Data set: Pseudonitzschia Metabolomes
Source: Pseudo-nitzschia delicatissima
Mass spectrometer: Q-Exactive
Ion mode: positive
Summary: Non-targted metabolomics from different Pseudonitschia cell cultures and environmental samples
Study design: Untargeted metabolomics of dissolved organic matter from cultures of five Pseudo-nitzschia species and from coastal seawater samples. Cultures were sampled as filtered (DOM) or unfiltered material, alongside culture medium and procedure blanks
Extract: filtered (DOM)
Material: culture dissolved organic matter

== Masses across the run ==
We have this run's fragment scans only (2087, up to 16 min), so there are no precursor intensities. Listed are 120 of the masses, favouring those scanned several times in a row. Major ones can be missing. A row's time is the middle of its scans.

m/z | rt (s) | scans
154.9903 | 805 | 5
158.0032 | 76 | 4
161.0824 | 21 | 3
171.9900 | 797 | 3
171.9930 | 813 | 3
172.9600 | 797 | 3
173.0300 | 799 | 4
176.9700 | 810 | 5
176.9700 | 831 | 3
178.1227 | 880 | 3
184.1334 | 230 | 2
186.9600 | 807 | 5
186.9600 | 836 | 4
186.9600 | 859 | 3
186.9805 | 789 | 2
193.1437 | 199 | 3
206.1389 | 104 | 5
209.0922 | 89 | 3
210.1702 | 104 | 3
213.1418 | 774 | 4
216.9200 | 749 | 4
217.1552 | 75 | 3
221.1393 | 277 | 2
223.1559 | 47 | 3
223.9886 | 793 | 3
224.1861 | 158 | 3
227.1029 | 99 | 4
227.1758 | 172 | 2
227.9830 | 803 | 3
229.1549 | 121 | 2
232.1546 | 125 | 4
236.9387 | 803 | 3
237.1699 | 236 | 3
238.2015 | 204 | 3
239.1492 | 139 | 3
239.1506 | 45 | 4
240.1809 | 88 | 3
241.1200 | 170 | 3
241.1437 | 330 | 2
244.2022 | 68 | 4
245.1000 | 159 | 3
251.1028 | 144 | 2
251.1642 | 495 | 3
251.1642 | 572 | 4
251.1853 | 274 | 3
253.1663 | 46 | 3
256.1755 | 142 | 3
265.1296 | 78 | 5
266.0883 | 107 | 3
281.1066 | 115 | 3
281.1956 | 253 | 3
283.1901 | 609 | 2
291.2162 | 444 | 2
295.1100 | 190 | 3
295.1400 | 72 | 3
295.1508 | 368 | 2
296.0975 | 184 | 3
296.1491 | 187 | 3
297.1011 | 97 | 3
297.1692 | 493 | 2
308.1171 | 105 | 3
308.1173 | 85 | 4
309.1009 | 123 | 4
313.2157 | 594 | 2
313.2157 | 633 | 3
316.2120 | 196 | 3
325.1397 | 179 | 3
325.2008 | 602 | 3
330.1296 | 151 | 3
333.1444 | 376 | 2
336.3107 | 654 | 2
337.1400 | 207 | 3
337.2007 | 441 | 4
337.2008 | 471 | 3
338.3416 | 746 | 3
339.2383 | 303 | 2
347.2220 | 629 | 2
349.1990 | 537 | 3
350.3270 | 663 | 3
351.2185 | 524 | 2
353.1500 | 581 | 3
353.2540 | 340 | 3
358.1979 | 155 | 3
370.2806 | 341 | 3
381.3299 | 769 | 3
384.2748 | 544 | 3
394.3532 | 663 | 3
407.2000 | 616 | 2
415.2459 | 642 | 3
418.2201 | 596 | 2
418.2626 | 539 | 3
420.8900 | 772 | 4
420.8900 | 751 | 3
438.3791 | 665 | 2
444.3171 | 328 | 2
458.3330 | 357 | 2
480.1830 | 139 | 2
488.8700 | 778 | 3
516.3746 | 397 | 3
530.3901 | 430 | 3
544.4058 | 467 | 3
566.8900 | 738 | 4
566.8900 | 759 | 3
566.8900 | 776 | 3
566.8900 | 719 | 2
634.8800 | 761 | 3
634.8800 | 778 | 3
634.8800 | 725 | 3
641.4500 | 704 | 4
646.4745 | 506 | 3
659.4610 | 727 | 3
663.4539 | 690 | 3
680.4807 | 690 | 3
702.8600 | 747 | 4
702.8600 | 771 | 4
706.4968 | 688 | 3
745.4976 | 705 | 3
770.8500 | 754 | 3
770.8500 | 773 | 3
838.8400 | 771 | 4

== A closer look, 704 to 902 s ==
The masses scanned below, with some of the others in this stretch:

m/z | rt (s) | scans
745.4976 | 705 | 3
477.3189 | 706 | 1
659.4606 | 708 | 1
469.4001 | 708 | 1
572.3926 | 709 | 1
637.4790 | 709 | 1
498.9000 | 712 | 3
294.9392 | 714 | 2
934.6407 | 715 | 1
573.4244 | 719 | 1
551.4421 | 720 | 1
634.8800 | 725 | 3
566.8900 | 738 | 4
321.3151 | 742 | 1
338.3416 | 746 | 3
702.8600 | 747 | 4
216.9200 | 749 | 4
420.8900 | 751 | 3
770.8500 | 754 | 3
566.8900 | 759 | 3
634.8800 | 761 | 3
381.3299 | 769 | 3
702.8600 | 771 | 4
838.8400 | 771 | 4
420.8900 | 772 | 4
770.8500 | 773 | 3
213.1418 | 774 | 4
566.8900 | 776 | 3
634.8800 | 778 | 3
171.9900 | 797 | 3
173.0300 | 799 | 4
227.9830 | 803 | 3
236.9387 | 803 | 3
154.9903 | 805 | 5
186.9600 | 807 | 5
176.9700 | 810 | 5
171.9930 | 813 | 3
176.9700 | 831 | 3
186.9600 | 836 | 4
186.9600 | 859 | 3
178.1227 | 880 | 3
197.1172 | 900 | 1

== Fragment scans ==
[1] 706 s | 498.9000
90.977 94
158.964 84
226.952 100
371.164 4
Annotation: Reads as salt cluster ion. (p = 0.96)

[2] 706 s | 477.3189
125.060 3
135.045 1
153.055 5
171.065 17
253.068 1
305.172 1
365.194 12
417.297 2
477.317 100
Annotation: C26H46NaO6+; most likely C26H46O6 as [M+Na]+. No structure assigned. (p = 0.89).
Peaks: 477.317: C26H46NaO6+ precursor | 417.297: C24H42NaO4+ loss of C2H4O2 | 365.194: C18H30NaO6+ | 305.172: C16H26NaO4+ | 253.068: C10H14NaO6+ | 171.065: C8H11O4+ | 153.055: C8H9O3+ | 135.045: C8H7O2+ | 125.060: C7H9O2+
Candidates for C26H46O6 [M+Na]+, with the chance of each: 0.06 CCCCC(CC)COC(=O)C1CCC(OC(C)=O)CC1C(=O)OCC(CC)CCCC (in silico) | 0.04 CCCCC(CC)COC(=O)C1CC(OC(C)=O)CC(C(=O)OCC(CC)CCCC)C1 (in silico) | 0.90 other

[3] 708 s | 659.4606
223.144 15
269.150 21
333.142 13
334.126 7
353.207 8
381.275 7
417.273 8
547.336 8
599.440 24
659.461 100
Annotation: Ion formula probably C36H64N2NaO7+. (p = 0.59).
Peaks: 659.461: C36H64N2NaO7+ precursor | 599.440: C34H60N2NaO5+ loss of C2H4O2 | 547.336: C28H48N2NaO7+ | 417.273: C22H38N2NaO4+ | 353.207: C18H29N2O5+ | 334.126: C15H21NNaO6+ | 333.142: C15H22N2NaO5+ | 269.150: C13H21N2O4+ | 223.144: C12H19N2O2+

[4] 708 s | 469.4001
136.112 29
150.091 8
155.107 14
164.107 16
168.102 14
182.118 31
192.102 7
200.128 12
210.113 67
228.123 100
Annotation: Formula candidates: C27H53N2O4+ 0.81. If right, neutral C27H52N2O4, [M+H]+. Under C27H53N2O4+: assigned ions: 228.123 C11H18NO4+, 210.113 C11H16NO3+, 200.128 C10H18NO3+, 192.102 C11H14NO2+, 182.118 C10H16NO2+, 168.102 C9H14NO2+, 164.107 C10H14NO+, 155.107 C9H15O2+, 150.091 C9H12NO+, 136.112 C9H14N+. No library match.

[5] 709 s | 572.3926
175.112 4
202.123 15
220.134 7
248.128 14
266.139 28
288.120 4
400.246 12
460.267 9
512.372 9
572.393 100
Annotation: Precursor loses C2H4O2 to 512.372. Formula candidates: C27H59NO9P+ 0.15. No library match.

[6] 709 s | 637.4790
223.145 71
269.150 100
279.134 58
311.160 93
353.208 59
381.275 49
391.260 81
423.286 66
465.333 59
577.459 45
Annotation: C36H65N2O7+; most likely C36H64N2O7 as [M+H]+. No structure assigned. Another ion of the same compound would help confirm this. (p = 0.80).
Peaks: 577.459: C34H61N2O5+ loss of C2H4O2 | 465.333: C26H45N2O5+ | 423.286: C23H39N2O5+ | 391.260: C22H35N2O4+ | 381.275: C21H37N2O4+ | 353.208: C18H29N2O5+ | 311.160: C15H23N2O5+ | 279.134: C14H19N2O4+ | 269.150: C13H21N2O4+ | 223.145: C12H19N2O2+

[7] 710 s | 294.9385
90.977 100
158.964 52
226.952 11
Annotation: Reads as salt cluster ion. (p = 0.80)

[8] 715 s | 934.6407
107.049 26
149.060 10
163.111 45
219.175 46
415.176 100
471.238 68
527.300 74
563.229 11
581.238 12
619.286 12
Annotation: Tentatively CC(C)(C)c1cc(CCC(=O)OCC(CO)(COC(=O)CCc2cc(C(C)(C)C)c(O)c(C(C)(C)C)c2)COC(=O)CCc2cc(C(C)(C)C)c(O)c(C(C)(C)C)c2)cc(C(C)(C)C)c1O (C56H84O10, [M+NH4]+). (p = 0.62).
Peaks: 581.238: C32H37O10+ | 527.300: C31H43O7+ | 471.238: C27H35O7+ | 415.176: C23H27O7+ | 219.175: C15H23O+ | 163.111: C11H15O+ | 149.060: C9H9O2+ | 107.049: C7H7O+
Candidates for C56H84O10 [M+NH4]+, with the chance of each: 0.62 CC(C)(C)c1cc(CCC(=O)OCC(CO)(COC(=O)CCc2cc(C(C)(C)C)c(O)c(C(C)(C)C)c2)COC(=O)CCc2cc(C(C)(C)C)c(O)c(C(C)(C)C)c2)cc(C(C)(C)C)c1O | 0.38 other

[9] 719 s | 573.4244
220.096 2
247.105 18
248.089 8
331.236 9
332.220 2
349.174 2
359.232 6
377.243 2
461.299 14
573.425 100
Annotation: Ion formula probably C32H58N2NaO5+. (p = 0.69).
Peaks: 573.425: C32H58N2NaO5+ precursor | 461.299: C24H42N2NaO5+ | 359.232: C19H32N2NaO3+ | 349.174: C16H26N2NaO5+ | 332.220: C18H31NNaO3+ | 331.236: C18H32N2NaO2+ | 248.089: C11H15NNaO4+ | 247.105: C11H16N2NaO3+ | 220.096: C10H15NNaO3+

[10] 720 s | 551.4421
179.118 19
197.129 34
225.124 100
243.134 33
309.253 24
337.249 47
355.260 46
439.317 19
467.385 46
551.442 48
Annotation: Ion formula probably C32H59N2O5+. (p = 0.76).
Peaks: 551.442: C32H59N2O5+ precursor | 467.385: C27H51N2O4+ loss of C5H8O | 439.317: C24H43N2O5+ | 355.260: C19H35N2O4+ | 337.249: C19H33N2O3+ | 309.253: C18H33N2O2+ | 243.134: C11H19N2O4+ | 225.124: C11H17N2O3+ | 197.129: C10H17N2O2+ | 179.118: C10H15N2O+

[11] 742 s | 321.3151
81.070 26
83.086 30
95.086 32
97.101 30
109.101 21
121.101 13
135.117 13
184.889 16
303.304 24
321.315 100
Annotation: The ion is C22H41O+. (p = 1.00). Likely class: Fatty Acyls.
Peaks: 321.315: C22H41O+ precursor | 303.304: C22H39+ loss of H2O | 135.117: C10H15+ | 121.101: C9H13+ | 109.101: C8H13+ | 97.101: C7H13+ | 95.086: C7H11+ | 83.086: C6H11+ | 81.070: C6H9+

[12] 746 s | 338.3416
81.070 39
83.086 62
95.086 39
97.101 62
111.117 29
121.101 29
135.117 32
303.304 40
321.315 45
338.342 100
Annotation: C22H44NO+; most likely C22H43NO as [M+H]+. No structure assigned. (p = 0.96). Likely class: Fatty Acyls.
Peaks: 338.342: C22H44NO+ precursor | 321.315: C22H41O+ loss of NH3 | 303.304: C22H39+ loss of H2O + NH3 | 135.117: C10H15+ | 121.101: C9H13+ | 111.117: C8H15+ | 97.101: C7H13+ | 95.086: C7H11+ | 83.086: C6H11+ | 81.070: C6H9+

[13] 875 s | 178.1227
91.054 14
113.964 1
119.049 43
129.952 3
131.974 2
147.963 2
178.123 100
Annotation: The ion is C11H16NO+. (p = 1.00).
Peaks: 178.123: C11H16NO+ precursor | 119.049: C8H7O+ loss of C3H9N | 91.054: C7H7+ loss of C4H9NO
Candidates for C11H16NO [M]+, with the chance of each: 0.51 trimethyl(phenacyl)azanium, C[N+](C)(C)CC(=O)c1ccccc1 | 0.49 other

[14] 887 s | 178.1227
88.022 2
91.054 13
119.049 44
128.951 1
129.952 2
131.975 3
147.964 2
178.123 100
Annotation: The ion is C11H16NO+. (p = 1.00).
Peaks: 178.123: C11H16NO+ precursor | 119.049: C8H7O+ loss of C3H9N | 91.054: C7H7+ loss of C4H9NO
Candidates for C11H16NO [M]+, with the chance of each: 0.12 [(E)-2-(4-hydroxyphenyl)ethenyl]-trimethylazanium, C[N+](C)(C)C=Cc1ccc(O)cc1 | 0.10 trimethyl(phenacyl)azanium, C[N+](C)(C)CC(=O)c1ccccc1 | 0.06 trimethyl-(4-methylbenzoyl)azanium, Cc1ccc(C(=O)[N+](C)(C)C)cc1 | 0.05 (2-formylphenyl)methyl-trimethylazanium, C[N+](C)(C)Cc1ccccc1C=O | 0.67 other

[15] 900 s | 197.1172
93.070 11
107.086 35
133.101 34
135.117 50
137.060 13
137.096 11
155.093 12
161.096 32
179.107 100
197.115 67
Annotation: Level 2: Loliolide | C11H16O3 | [M+H]+ | CC1(C)CC(O)CC2(C)OC(=O)C=C12. Compound class: Organoheterocyclic compounds > Benzofurans.
Peaks: 197.115: C11H17O3+ precursor | 179.107: C11H15O2+ loss of H2O | 161.096: C11H13O+ loss of 2 H2O | 137.096: C9H13O+ loss of C2H4O2 | 137.060: C8H9O2+ loss of C3H8O | 135.117: C10H15+ loss of CH2O3 | 133.101: C10H13+ loss of CH2O2 + H2O | 107.086: C8H11+ loss of C3H6O3 | 93.070: C7H9+

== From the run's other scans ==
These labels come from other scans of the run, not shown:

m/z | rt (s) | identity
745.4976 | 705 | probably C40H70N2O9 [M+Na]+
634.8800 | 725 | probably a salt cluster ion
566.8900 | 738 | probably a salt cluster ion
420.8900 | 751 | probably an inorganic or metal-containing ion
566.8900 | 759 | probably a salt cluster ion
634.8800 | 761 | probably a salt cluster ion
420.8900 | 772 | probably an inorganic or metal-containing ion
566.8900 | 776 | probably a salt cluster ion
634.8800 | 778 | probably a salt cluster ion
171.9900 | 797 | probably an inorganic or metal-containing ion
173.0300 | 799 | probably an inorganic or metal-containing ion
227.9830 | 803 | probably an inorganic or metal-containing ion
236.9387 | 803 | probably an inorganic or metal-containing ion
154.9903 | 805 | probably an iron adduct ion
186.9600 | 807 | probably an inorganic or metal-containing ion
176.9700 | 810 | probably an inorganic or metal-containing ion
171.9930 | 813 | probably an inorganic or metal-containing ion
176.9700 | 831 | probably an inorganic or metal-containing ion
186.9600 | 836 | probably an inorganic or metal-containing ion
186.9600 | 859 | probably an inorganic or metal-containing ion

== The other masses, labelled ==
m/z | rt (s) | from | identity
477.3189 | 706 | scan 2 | probably C26H46O6 [M+Na]+
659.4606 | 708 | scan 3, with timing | probably [M+Na]+ of the molecule that gives 637.4790 (C36H64N2O7)
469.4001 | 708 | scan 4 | unlabelled
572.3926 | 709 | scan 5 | unlabelled
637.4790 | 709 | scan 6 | probably C36H64N2O7 [M+H]+
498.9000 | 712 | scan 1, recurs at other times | probably a salt cluster ion (perhaps background, or a peak's tail)
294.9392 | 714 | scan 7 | probably a salt cluster ion
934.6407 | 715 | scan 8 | tentatively CC(C)(C)c1cc(CCC(=O)OCC(CO)(COC(=O)CCc2cc(C(C)(C)C)c(O)c(C(C)(C)C)c2)COC(=O)CCc2cc(C(C)(C)C)c(O)c(C(C)(C)C)c2)cc(C(C)(C)C)c1O, C56H84O10 [M+NH4]+, usually a lab contaminant
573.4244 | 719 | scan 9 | tentatively C32H58N2NaO5+
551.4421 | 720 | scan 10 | tentatively C32H59N2O5+
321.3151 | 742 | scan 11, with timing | probably [M+H-NH3]+ of the molecule that gives 338.3416 (C22H43NO)
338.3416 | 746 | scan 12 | probably C22H43NO [M+H]+
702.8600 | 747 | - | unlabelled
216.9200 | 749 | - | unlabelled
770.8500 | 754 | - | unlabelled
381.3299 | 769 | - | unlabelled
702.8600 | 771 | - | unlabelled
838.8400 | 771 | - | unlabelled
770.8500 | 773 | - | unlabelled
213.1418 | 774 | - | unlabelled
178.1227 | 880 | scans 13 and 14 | C11H16NO+
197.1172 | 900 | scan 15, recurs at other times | putatively Loliolide, C11H16O3 [M+H]+ (perhaps background, or a peak's tail)

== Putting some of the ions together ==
- At 709 s, 2 masses probably come from one molecule, C36H64N2O7: 637.4790 [M+H]+ and 659.4606 [M+Na]+.
- At 746 s, 2 masses probably come from one molecule, C22H43NO: 338.3416 [M+H]+ and 321.3151 [M+H-NH3]+.